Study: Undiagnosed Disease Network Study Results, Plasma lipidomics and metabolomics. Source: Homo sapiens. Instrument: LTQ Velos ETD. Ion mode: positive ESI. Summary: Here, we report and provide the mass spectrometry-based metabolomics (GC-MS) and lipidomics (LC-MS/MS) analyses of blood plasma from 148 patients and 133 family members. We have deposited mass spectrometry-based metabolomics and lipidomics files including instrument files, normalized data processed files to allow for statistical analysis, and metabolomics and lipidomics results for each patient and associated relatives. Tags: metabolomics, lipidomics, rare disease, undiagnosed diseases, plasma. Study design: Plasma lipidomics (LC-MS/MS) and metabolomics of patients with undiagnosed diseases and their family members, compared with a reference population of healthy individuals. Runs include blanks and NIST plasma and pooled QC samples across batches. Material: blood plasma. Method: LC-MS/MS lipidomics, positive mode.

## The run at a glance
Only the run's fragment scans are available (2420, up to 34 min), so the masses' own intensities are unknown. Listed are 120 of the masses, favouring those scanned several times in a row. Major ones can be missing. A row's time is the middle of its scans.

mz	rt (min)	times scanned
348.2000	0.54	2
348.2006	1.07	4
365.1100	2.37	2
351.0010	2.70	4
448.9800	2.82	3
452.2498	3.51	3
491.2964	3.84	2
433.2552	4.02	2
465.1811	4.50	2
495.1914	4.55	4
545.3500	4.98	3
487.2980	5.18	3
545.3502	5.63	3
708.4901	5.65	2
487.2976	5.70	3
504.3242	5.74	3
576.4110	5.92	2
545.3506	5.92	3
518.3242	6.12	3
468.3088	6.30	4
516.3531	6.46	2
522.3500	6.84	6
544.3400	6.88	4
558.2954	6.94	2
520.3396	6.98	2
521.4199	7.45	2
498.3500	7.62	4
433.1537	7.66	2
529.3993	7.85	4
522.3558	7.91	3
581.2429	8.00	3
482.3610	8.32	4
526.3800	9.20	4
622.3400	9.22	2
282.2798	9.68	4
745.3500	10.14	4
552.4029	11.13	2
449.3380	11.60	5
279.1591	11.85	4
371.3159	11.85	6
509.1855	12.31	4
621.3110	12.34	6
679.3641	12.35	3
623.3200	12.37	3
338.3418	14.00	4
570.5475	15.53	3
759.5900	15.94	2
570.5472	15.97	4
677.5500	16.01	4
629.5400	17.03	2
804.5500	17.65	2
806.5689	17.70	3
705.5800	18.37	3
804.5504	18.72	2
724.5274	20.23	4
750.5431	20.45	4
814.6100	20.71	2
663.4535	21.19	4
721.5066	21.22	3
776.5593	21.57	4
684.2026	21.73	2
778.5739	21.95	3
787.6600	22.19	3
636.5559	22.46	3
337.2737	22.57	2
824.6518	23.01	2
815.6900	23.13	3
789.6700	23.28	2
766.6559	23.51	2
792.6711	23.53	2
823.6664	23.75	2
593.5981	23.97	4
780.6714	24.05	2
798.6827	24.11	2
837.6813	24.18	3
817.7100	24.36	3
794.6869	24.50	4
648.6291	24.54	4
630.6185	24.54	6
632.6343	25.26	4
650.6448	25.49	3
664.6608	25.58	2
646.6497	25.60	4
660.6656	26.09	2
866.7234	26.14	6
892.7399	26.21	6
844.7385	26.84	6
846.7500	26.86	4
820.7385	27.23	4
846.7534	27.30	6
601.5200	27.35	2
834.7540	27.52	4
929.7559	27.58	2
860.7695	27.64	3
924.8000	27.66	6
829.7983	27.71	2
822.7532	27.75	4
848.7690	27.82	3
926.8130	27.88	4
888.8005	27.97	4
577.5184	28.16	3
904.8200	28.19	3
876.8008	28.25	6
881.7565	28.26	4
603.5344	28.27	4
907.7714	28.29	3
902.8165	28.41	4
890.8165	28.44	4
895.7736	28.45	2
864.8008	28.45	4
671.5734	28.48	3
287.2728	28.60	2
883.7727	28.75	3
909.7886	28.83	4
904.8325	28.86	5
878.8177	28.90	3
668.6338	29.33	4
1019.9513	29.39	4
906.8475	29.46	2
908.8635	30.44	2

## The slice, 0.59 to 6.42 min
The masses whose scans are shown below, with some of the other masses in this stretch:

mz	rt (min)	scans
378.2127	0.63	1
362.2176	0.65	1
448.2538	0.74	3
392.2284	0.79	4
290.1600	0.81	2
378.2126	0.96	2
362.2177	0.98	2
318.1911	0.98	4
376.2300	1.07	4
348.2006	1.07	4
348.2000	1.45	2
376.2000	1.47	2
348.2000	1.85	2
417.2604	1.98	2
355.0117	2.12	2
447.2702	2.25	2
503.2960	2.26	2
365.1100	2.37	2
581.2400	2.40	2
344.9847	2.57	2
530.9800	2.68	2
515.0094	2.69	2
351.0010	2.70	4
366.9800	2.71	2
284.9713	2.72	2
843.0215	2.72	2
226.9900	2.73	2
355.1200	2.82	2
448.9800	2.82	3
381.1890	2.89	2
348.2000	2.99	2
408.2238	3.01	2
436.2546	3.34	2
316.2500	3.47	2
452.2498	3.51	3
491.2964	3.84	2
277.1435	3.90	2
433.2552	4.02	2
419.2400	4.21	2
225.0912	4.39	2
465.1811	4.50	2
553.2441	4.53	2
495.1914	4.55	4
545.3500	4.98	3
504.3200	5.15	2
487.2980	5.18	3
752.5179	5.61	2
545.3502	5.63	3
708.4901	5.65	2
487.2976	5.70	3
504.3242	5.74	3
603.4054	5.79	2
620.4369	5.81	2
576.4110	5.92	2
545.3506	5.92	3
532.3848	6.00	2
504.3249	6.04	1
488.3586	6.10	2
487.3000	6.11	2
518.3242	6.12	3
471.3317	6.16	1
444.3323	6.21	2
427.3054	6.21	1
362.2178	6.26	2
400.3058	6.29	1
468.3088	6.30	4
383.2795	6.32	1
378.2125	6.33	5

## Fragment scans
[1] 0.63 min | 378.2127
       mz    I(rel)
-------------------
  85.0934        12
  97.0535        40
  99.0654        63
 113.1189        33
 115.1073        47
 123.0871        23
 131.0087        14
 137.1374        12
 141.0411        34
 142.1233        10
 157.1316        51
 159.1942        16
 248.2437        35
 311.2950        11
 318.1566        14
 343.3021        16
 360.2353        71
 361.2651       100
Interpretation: Tentative composition C17H32NO8+. A better scan would help confirm this.

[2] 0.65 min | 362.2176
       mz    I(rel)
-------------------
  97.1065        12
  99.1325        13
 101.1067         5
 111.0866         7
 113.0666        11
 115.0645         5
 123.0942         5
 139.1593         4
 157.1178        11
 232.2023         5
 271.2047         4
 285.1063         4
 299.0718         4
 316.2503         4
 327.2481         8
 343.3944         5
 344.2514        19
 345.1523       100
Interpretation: The ion is C17H32NO7+. A better scan would help confirm this. Some main peaks are unassigned, so the spectrum may be mixed.

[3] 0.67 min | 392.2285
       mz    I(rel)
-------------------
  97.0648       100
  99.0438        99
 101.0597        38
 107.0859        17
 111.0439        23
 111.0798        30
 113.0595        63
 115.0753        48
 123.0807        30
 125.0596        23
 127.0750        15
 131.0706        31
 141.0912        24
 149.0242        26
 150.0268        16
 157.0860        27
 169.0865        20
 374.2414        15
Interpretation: Tentative composition C18H34NO8+. (p = 0.64)

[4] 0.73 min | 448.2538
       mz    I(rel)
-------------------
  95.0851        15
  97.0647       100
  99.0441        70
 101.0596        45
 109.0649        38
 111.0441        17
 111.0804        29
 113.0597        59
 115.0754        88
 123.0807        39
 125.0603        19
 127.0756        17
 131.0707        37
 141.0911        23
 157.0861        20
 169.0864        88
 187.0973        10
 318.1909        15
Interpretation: Fragments: 169.0864 C9H13O3+, 115.0754 C6H11O2+, 113.0597 C6H9O2+, 101.0596 C5H9O2+, 99.0441 C5H7O2+, 97.0647 C6H9O+. Tentative composition C21H38NO9+. (p = 0.59)

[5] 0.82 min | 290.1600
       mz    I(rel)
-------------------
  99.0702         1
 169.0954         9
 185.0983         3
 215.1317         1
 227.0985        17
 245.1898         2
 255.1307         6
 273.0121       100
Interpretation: The ion is C13H24NO6+. A better scan would help confirm this. Some main peaks are unassigned, so the spectrum may be mixed.

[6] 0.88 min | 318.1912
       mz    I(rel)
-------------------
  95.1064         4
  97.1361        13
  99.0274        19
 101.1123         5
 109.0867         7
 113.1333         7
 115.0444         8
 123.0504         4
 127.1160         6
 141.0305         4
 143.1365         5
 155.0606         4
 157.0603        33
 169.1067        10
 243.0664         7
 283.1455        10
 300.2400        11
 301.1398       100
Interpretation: The ion is C15H28NO6+. A better scan would help confirm this. Some main peaks are unassigned, so the spectrum may be mixed.

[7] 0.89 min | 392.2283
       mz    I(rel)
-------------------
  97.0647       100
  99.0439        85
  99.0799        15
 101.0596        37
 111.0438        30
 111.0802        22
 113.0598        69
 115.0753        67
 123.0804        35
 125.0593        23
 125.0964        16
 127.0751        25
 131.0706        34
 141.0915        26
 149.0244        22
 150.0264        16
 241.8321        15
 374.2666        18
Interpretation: Tentative composition C18H34NO8+. (p = 0.64)

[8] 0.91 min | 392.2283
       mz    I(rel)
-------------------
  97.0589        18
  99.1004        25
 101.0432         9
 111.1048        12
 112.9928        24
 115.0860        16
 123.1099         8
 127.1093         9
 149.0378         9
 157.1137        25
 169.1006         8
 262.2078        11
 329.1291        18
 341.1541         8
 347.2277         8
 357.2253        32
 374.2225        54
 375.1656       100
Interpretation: Low-mass fragments fit 169.1006 C13H13+, 115.0860 C5H11N2O+. No formula scored well. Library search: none.

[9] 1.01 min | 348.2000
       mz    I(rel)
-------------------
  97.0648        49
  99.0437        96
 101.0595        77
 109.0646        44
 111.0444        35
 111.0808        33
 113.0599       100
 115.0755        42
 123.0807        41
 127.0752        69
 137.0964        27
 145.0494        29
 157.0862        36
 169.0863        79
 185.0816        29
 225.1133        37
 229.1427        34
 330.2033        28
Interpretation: Ion C16H30NO7+, likely [M+NH4]+ of C16H26O7; structure open. (p = 0.79)

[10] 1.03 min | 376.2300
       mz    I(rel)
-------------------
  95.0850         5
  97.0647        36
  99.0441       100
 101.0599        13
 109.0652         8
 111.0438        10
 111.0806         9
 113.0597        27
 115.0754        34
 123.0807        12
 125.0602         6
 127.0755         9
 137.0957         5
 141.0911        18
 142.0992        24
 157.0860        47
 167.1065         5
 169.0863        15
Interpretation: Ranked ion formulas (unconfirmed): C16H35NNaO7+ 0.76. The first would be C16H35NO7 as [M+Na]+. If C16H35NNaO7+: fragment formulas: 157.0860 C8H13O3+, 141.0911 C8H13O2+, 115.0754 C6H11O2+, 113.0597 C6H9O2+, 99.0441 C5H7O2+, 97.0647 C6H9O+. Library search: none.

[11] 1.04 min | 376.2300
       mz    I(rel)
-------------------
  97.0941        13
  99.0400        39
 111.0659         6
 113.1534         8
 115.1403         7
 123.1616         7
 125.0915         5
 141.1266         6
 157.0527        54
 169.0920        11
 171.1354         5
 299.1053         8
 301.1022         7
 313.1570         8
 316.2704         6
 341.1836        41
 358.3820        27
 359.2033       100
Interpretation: Losses from the precursor: NH3 to 359.2033. Low-mass fragments fit 111.0659 C4H7N4+. No formula scored well. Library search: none.

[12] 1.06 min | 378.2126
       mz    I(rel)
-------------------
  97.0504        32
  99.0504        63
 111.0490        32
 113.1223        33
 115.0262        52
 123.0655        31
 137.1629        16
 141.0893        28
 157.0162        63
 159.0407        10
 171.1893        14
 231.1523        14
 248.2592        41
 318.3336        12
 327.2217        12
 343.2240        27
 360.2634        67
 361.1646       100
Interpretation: The ion is C17H32NO8+. A better scan would help confirm this. Some main peaks are unassigned, so the spectrum may be mixed.

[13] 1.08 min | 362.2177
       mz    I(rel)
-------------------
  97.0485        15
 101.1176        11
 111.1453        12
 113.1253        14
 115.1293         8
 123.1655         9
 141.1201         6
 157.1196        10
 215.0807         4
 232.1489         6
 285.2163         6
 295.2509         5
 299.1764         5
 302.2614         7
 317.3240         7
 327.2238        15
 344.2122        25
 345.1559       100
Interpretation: The ion is C17H32NO7+. A better scan would help confirm this. Some main peaks are unassigned, so the spectrum may be mixed.

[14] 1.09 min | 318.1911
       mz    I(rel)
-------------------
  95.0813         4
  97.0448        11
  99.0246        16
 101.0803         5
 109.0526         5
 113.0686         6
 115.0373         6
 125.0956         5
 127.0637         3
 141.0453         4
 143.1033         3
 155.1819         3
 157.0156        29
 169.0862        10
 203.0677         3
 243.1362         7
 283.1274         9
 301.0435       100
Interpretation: The ion is C15H28NO6+. A better scan would help confirm this. Some main peaks are unassigned, so the spectrum may be mixed.

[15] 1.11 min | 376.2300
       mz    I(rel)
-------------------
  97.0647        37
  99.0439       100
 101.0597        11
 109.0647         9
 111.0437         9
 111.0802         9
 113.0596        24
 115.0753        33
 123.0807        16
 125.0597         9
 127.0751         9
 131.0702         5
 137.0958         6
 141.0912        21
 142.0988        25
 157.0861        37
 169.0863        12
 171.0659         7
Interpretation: Ranked ion formulas (unconfirmed): C16H35NNaO7+ 0.76. The first would be C16H35NO7 as [M+Na]+. If C16H35NNaO7+: fragments: 157.0861 C8H13O3+, 99.0439 C5H7O2+. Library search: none.

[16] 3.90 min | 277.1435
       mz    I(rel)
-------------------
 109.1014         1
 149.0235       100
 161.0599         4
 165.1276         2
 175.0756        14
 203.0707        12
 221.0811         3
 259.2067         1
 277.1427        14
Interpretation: Ion C16H21O4+, likely [M+H]+ of C16H20O4; structure open. (p = 0.70)

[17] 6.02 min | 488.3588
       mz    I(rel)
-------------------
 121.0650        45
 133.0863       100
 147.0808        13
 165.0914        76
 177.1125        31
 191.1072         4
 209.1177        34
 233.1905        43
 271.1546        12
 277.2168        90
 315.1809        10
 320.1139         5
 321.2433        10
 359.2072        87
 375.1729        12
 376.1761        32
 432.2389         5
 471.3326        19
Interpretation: Losses from the precursor: NH3 to 471.3326. [M+NH4]+ of C26H46O7, probably CC(C)(C)CC(C)(C)c1ccc(OCCOCCOCCOCCOCCOCCO)cc1. (p = 0.73). Likely class: Benzene and substituted derivatives.
Candidates for C26H46O7 [M+NH4]+, with the chance of each:
  0.73 CC(C)(C)CC(C)(C)c1ccc(OCCOCCOCCOCCOCCOCCO)cc1
  0.27 not listed

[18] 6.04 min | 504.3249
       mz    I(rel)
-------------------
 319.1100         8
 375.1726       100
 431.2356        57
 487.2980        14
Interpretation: Losses from the precursor: NH3 to 487.2980. Tentative composition C29H47NO4P+. (p = 0.59).
Candidates for C29H43O4P [M+NH4]+, with the chance of each:
  0.47 CC(C)(C)c1cc2c(c(C(C)(C)C)c1)OP(=O)(O)Oc1c(cc(C(C)(C)C)cc1C(C)(C)C)C2
  0.53 not listed

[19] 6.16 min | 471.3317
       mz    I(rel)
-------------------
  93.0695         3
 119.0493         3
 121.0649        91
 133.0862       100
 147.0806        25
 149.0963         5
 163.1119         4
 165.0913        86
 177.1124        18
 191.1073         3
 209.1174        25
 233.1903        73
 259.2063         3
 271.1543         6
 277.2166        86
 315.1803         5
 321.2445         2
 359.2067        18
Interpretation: Comes out with scan 17, and together they fit one molecule, C26H46O7, as [M+NH4]+ there and [M+H]+ here. Fragments: 277.2166 C18H29O2+, 233.1903 C16H25O+, 209.1174 C12H17O3+, 165.0913 C10H13O2+, 147.0806 C10H11O+, 121.0649 C8H9O+. Tentatively CC(C)(C)CC(C)(C)c1ccc(OCCOCCOCCOCCOCCOCCO)cc1 (C26H46O7, [M+H]+). (p = 0.67). Likely class: Benzene and substituted derivatives.
Candidates for C26H46O7 [M+H]+, with the chance of each:
  0.67 CC(C)(C)CC(C)(C)c1ccc(OCCOCCOCCOCCOCCOCCO)cc1
  0.33 not listed

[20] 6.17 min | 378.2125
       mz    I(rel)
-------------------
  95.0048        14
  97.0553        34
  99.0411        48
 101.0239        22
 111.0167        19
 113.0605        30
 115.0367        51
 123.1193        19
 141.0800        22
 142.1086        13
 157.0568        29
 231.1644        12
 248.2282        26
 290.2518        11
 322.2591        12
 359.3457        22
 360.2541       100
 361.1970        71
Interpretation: Low-mass fragments fit 142.1086 C5H12N5+, 113.0605 C6H9O2+, 101.0239 C4H5O3+. No formula scored well. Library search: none.

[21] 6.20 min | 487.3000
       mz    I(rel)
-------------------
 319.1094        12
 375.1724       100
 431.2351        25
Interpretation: Fragment formulas: 431.2351 C25H36O4P+, 375.1724 C21H28O4P+, 319.1094 C17H20O4P+. Tentatively CC(C)(C)c1cc2c(c(C(C)(C)C)c1)OP(=O)(O)Oc1c(cc(C(C)(C)C)cc1C(C)(C)C)C2 (C29H43O4P, [M+H]+). (p = 0.52). Likely class: Organic phosphoric acids and derivatives.
Candidates for C29H43O4P [M+H]+, with the chance of each:
  0.52 CC(C)(C)c1cc2c(c(C(C)(C)C)c1)OP(=O)(O)Oc1c(cc(C(C)(C)C)cc1C(C)(C)C)C2
  0.04 CC(C)(C)c1ccc2c(C(C)(C)C)c1Cc1c(C(C)(C)C)ccc(c1C(C)(C)C)OP(=O)(O)O2
  0.04 COP1(=O)Oc2c(cc(C(C)(C)C)cc2C(C)(C)C)-c2cc(C(C)(C)C)cc(C(C)(C)C)c2O1
  0.04 CC(C)(C)c1cc2c(c(C(C)(C)C)c1)Cc1c(cc(C(C)(C)C)cc1C(C)(C)C)OP(=O)(O)O2
  0.36 not listed

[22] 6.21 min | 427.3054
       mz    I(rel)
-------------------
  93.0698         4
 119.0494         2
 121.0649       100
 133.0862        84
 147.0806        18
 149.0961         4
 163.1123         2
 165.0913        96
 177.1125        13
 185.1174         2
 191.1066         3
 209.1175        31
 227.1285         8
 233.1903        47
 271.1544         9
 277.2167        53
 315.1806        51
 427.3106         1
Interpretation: Assigned product ions: 315.1806 C16H27O6+, 277.2167 C18H29O2+, 165.0913 C10H13O2+, 121.0649 C8H9O+. Tentatively CC(C)(C)CC(C)(C)c1ccc(OCCOCCOCCOCCOCCO)cc1 (C24H42O6, [M+H]+). (p = 0.69). Likely class: Benzene and substituted derivatives.
Candidates for C24H42O6 [M+H]+, with the chance of each:
  0.69 CC(C)(C)CC(C)(C)c1ccc(OCCOCCOCCOCCOCCO)cc1
  0.04 CCCCCC(C)(C)c1ccc(OCCOCCOCCOCCOCCO)cc1
  0.27 not listed

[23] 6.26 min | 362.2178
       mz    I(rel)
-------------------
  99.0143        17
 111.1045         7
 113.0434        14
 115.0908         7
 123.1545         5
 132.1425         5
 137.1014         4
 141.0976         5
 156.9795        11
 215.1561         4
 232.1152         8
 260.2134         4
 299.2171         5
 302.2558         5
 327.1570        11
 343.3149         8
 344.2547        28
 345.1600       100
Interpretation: The ion is C17H32NO7+. A better scan would help confirm this.

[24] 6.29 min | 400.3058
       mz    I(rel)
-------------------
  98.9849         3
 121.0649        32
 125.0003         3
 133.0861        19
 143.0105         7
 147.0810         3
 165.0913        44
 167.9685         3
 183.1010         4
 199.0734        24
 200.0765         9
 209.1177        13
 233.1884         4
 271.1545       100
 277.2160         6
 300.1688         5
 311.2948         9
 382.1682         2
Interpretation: [M+NH4]+ of C22H38O5, probably Triton X-45(n=4), CC(C)(C)CC(C)(C)c1ccc(OCCOCCOCCOCCO)cc1. (p = 0.72).
Candidates for C22H38O5 [M+NH4]+, with the chance of each:
  0.72 Triton X-45(n=4), CC(C)(C)CC(C)(C)c1ccc(OCCOCCOCCOCCO)cc1
  0.04 CCCCCC(C)(C)c1ccc(OCCOCCOCCOCCO)cc1
  0.24 not listed

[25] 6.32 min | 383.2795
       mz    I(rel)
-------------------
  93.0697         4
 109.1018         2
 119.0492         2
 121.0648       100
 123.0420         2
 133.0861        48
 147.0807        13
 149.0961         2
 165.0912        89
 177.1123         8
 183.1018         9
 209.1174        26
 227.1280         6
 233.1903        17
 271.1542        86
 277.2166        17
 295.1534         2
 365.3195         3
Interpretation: Appears at about the same time as scan 24, and the two masses fit one molecule, C22H38O5, as [M+NH4]+ there and [M+H]+ here. Assigned product ions: 271.1542 C14H23O5+, 209.1174 C12H17O3+, 165.0912 C10H13O2+, 121.0648 C8H9O+. [M+H]+ of C22H38O5, probably Triton X-45(n=4), CC(C)(C)CC(C)(C)c1ccc(OCCOCCOCCOCCO)cc1. (p = 0.75). Likely class: Benzene and substituted derivatives.
Candidates for C22H38O5 [M+H]+, with the chance of each:
  0.75 Triton X-45(n=4), CC(C)(C)CC(C)(C)c1ccc(OCCOCCOCCOCCO)cc1
  0.25 not listed

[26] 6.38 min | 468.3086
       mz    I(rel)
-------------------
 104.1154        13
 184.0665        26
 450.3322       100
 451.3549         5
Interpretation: The ion is C22H47NO7P+. A better scan would help confirm this. Some main peaks are unassigned, so the spectrum may be mixed.

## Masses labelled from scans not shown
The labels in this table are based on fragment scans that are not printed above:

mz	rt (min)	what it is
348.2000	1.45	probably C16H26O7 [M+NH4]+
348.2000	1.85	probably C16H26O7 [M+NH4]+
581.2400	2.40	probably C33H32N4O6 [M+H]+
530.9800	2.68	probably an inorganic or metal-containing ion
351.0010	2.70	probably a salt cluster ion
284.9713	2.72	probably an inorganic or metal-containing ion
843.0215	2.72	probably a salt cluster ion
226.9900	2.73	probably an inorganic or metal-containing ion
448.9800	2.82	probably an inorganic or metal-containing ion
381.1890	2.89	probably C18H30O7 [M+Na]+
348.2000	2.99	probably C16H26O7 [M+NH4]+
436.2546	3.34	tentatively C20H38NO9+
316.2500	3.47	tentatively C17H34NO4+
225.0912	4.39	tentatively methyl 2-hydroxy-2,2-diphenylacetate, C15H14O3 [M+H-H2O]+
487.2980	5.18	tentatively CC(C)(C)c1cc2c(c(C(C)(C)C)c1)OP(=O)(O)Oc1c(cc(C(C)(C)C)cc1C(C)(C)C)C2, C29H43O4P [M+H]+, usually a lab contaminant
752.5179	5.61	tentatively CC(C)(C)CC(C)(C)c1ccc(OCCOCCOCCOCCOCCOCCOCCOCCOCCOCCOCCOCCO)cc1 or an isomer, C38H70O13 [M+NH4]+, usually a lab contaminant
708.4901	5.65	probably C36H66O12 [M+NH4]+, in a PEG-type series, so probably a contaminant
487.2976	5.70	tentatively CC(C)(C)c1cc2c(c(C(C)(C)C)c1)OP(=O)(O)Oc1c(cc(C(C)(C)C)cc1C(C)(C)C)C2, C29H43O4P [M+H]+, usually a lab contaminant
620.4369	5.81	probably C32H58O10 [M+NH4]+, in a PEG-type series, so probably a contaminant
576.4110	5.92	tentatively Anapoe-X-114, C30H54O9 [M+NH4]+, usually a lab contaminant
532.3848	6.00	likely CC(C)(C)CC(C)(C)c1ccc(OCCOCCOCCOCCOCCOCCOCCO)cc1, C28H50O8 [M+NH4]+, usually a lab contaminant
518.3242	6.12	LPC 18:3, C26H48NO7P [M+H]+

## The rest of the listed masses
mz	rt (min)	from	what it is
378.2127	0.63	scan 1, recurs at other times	tentatively C17H32NO8+ (perhaps background, or a peak's tail)
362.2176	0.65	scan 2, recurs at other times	probably C17H32NO7+ (the spectrum may be mixed) (perhaps background, or a peak's tail)
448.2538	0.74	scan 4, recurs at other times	tentatively C21H38NO9+ (perhaps background, or a peak's tail)
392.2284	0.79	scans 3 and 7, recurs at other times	tentatively C18H34NO8+ (perhaps background, or a peak's tail)
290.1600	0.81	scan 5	probably C13H24NO6+ (the spectrum may be mixed)
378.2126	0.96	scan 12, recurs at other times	probably C17H32NO8+ (the spectrum may be mixed) (perhaps background, or a peak's tail)
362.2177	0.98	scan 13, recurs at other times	probably C17H32NO7+ (the spectrum may be mixed) (perhaps background, or a peak's tail)
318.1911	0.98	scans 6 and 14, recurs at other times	probably C15H28NO6+ (the spectrum may be mixed) (perhaps background, or a peak's tail)
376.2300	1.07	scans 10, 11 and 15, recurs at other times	unknown (perhaps background, or a peak's tail)
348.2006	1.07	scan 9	probably C16H26O7 [M+NH4]+
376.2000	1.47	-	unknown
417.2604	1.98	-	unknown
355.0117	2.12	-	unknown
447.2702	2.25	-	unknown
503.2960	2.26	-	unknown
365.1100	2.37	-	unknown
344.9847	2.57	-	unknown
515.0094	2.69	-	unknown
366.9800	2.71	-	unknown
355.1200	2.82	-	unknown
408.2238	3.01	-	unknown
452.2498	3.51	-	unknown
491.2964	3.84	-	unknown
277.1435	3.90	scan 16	probably C16H20O4 [M+H]+
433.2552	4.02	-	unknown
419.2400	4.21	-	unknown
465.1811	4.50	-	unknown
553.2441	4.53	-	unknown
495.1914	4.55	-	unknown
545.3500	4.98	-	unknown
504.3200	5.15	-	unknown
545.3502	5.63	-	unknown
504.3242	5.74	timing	probably [M+NH4]+ of the molecule that gives 487.2976 (C29H43O4P), usually a lab contaminant
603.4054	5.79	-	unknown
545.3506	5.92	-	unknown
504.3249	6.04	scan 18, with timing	probably [M+NH4]+ of the molecule that gives 487.3000 (C29H43O4P), usually a lab contaminant
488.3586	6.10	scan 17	likely CC(C)(C)CC(C)(C)c1ccc(OCCOCCOCCOCCOCCOCCO)cc1, C26H46O7 [M+NH4]+, usually a lab contaminant
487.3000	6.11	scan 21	tentatively CC(C)(C)c1cc2c(c(C(C)(C)C)c1)OP(=O)(O)Oc1c(cc(C(C)(C)C)cc1C(C)(C)C)C2, C29H43O4P [M+H]+, usually a lab contaminant
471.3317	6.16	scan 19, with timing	probably [M+H]+ of the molecule that gives 488.3586 (C26H46O7), usually a lab contaminant
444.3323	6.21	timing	probably [M+NH4]+ of the molecule that gives 427.3054 (tentatively CC(C)(C)CC(C)(C)c1ccc(OCCOCCOCCOCCOCCO)cc1), usually a lab contaminant
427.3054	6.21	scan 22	tentatively CC(C)(C)CC(C)(C)c1ccc(OCCOCCOCCOCCOCCO)cc1, C24H42O6 [M+H]+, usually a lab contaminant
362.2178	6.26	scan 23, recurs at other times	probably C17H32NO7+ (perhaps background, or a peak's tail)
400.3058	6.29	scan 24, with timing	probably [M+NH4]+ of the molecule that gives 383.2795 (likely Triton X-45(n=4)), usually a lab contaminant
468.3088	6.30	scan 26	probably C22H47NO7P+ (the spectrum may be mixed)
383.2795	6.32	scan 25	likely Triton X-45(n=4), C22H38O5 [M+H]+, usually a lab contaminant
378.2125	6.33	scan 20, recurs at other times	unknown (perhaps background, or a peak's tail)

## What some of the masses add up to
- At 5.70 min, 2 masses probably come from one molecule, tentatively CC(C)(C)c1cc2c(c(C(C)(C)C)c1)OP(=O)(O)Oc1c(cc(C(C)(C)C)cc1C(C)(C)C)C2 (C29H43O4P), usually a lab contaminant: 487.2976 [M+H]+ and 504.3242 [M+NH4]+.
- At 6.10 min, 2 masses probably come from one molecule, likely CC(C)(C)CC(C)(C)c1ccc(OCCOCCOCCOCCOCCOCCO)cc1 (C26H46O7), usually a lab contaminant: 488.3586 [M+NH4]+ and 471.3317 [M+H]+.
- At 6.11 min, 2 masses probably come from one molecule, tentatively CC(C)(C)c1cc2c(c(C(C)(C)C)c1)OP(=O)(O)Oc1c(cc(C(C)(C)C)cc1C(C)(C)C)C2 (C29H43O4P), usually a lab contaminant: 487.3000 [M+H]+ and 504.3249 [M+NH4]+.
- At 6.21 min, 2 masses probably come from one molecule, tentatively CC(C)(C)CC(C)(C)c1ccc(OCCOCCOCCOCCOCCO)cc1 (C24H42O6), usually a lab contaminant: 427.3054 [M+H]+ and 444.3323 [M+NH4]+.
- At 6.32 min, 2 masses probably come from one molecule, likely Triton X-45(n=4) (C22H38O5), usually a lab contaminant: 383.2795 [M+H]+ and 400.3058 [M+NH4]+.